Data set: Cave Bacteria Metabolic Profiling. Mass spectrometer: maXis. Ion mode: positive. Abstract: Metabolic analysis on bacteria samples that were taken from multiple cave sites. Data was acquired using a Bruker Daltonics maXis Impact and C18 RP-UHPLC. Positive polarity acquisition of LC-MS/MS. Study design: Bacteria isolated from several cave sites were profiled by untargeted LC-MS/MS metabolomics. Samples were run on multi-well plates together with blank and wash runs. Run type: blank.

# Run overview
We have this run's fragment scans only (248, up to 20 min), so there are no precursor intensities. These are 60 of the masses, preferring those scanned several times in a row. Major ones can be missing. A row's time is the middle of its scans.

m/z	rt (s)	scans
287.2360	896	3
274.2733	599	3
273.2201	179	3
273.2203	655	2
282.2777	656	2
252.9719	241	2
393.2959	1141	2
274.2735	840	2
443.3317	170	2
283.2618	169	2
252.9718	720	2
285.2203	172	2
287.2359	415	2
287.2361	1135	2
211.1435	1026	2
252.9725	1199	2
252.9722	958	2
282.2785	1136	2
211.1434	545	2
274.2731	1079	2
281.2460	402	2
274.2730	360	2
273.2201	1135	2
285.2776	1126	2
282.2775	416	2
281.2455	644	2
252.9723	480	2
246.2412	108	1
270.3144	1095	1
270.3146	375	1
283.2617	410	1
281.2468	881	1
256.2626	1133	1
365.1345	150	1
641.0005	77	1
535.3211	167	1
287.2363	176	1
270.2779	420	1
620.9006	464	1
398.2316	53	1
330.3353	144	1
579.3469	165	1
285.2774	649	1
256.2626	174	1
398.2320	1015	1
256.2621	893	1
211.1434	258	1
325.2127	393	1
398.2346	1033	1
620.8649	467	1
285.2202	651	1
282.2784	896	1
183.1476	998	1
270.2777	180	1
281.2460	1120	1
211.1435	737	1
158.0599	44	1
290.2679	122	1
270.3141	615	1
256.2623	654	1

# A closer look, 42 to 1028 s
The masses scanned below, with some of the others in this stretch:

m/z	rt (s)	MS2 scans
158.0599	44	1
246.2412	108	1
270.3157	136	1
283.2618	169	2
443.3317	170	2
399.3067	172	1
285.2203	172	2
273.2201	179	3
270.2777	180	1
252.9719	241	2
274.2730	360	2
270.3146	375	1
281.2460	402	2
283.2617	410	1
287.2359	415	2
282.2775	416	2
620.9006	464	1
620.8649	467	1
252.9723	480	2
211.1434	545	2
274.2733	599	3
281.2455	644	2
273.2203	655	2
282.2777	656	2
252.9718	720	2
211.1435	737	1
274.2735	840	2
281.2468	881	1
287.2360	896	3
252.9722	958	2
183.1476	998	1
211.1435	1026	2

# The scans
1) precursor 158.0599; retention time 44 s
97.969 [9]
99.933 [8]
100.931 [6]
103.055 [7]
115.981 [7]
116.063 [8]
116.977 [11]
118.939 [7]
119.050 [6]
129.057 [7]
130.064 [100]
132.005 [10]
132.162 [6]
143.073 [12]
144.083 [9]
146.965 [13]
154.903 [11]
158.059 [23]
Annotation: Tentative formulas, best first: C10H8NO+ 0.84.

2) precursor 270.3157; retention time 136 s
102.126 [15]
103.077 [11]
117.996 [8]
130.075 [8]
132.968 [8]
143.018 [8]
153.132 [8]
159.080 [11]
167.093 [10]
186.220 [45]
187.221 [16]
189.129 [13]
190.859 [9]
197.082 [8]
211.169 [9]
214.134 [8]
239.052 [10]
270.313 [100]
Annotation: Peaks explained: 186.220 C12H28N+, 102.126 C6H16N+. Best ion formula, uncertain: C18H40N+.

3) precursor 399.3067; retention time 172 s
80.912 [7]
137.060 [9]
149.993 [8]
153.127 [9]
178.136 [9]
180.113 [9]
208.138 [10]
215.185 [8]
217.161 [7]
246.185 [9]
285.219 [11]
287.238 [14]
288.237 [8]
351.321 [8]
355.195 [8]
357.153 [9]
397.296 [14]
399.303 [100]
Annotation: Best ion formula, uncertain: C28H40Na+. Another ion of the same compound would help confirm this.

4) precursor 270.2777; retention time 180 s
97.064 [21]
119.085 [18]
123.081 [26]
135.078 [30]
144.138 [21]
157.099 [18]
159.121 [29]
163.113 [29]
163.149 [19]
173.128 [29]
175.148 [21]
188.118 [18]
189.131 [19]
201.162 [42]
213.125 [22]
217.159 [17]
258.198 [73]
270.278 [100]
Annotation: No annotation.

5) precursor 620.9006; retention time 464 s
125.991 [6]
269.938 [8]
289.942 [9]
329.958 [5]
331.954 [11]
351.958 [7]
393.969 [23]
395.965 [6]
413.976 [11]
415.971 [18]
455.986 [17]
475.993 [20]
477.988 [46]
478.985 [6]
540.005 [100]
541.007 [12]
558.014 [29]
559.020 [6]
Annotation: Likely inorganic or metal-containing ion. Estimated probability 0.80.

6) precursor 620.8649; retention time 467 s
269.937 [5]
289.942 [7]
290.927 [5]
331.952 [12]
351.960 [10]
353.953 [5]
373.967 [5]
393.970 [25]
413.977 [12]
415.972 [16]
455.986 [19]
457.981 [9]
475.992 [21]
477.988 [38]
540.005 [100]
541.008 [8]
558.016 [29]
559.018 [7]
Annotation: Likely inorganic or metal-containing ion. Estimated probability 0.80.

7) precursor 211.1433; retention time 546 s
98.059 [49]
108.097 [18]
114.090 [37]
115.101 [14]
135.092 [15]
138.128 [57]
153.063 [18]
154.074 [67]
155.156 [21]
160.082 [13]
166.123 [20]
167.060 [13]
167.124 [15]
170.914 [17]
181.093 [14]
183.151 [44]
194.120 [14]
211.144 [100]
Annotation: Neutral losses: CH3NO to 166.123. Tentatively Cyclo(proline-leucine), CC(C)CC1NC(=O)C2CCCN2C1=O or a related isomer (C11H18N2O2, [M+H]+). Estimated probability 0.56. Class: Carboxylic acids and derivatives.

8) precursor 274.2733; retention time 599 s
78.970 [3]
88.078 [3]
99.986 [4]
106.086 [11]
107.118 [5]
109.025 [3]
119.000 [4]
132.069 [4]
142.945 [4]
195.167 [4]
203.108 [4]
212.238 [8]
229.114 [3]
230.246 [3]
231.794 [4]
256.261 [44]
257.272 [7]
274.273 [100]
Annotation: Assigned ions: 256.261 C16H34NO+, 230.246 C14H32NO+, 212.238 C14H30N+, 106.086 C4H12NO2+. The ion is C16H36NO2+. Estimated probability 0.92.
Chance of each structure: Palmitic acid, CCCCCCCCCCCCCCCC(=O)O as [M+NH4]+: 0.17 | Lauryldiethanolamine, CCCCCCCCCCCCN(CCO)CCO as [M+H]+: 0.04 | none of these: 0.79

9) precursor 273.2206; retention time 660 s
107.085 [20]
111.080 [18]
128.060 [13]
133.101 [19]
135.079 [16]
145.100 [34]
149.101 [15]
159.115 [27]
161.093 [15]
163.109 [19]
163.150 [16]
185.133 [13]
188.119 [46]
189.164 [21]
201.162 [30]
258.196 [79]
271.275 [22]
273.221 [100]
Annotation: Assigned product ions: 201.162 C15H21+, 189.164 C14H21+, 145.100 C11H13+, 107.085 C8H11+. The ion is C19H29O+. Estimated probability 0.91.

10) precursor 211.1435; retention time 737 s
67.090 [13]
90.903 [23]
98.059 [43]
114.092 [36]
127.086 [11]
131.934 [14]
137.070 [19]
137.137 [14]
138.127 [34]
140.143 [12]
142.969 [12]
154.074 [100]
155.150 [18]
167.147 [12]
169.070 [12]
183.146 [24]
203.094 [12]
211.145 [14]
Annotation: Tentatively Cyclo(proline-leucine), CC(C)CC1NC(=O)C2CCCN2C1=O or a related isomer (C11H18N2O2, [M+H]+).

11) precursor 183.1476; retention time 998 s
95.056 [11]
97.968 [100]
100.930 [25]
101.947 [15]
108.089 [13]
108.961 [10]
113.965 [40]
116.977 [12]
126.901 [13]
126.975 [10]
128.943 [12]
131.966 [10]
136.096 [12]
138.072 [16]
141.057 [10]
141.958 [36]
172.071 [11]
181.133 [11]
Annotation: Unknown.

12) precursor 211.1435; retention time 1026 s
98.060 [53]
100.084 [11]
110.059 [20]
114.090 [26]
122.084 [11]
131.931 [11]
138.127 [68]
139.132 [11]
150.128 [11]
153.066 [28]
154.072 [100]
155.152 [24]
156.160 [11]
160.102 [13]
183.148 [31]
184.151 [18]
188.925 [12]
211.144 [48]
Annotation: Neutral losses: CO to 183.148. Assigned product ions: 183.148 C10H19N2O+, 153.066 C7H9N2O2+, 138.127 C9H16N+, 98.060 C5H8NO+. Best ion formula, uncertain: C11H19N2O2+. Estimated probability 0.78. Class: Carboxylic acids and derivatives.

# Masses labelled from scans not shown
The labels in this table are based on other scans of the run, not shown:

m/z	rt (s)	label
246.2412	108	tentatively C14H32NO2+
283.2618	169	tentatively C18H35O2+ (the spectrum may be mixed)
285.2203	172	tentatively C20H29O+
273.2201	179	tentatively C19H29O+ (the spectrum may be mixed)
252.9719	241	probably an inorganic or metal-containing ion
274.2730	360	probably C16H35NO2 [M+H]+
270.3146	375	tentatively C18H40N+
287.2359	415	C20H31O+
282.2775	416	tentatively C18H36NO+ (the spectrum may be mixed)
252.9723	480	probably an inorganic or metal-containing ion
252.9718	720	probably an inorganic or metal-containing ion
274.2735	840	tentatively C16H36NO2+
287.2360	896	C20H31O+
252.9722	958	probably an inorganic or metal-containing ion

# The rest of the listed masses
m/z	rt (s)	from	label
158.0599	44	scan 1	unknown
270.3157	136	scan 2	tentatively C18H40N+
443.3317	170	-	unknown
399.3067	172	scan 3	tentatively C28H40Na+
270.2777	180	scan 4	unknown
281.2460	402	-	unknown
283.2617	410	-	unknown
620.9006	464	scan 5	probably an inorganic or metal-containing ion
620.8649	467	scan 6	probably an inorganic or metal-containing ion
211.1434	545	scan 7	tentatively Cyclo(proline-leucine) or an isomer, C11H18N2O2 [M+H]+
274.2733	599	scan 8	C16H36NO2+
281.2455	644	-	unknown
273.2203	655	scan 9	C19H29O+
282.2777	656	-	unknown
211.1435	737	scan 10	tentatively Cyclo(proline-leucine) or an isomer, C11H18N2O2 [M+H]+
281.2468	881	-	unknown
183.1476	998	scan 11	unknown
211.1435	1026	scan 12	tentatively C11H19N2O2+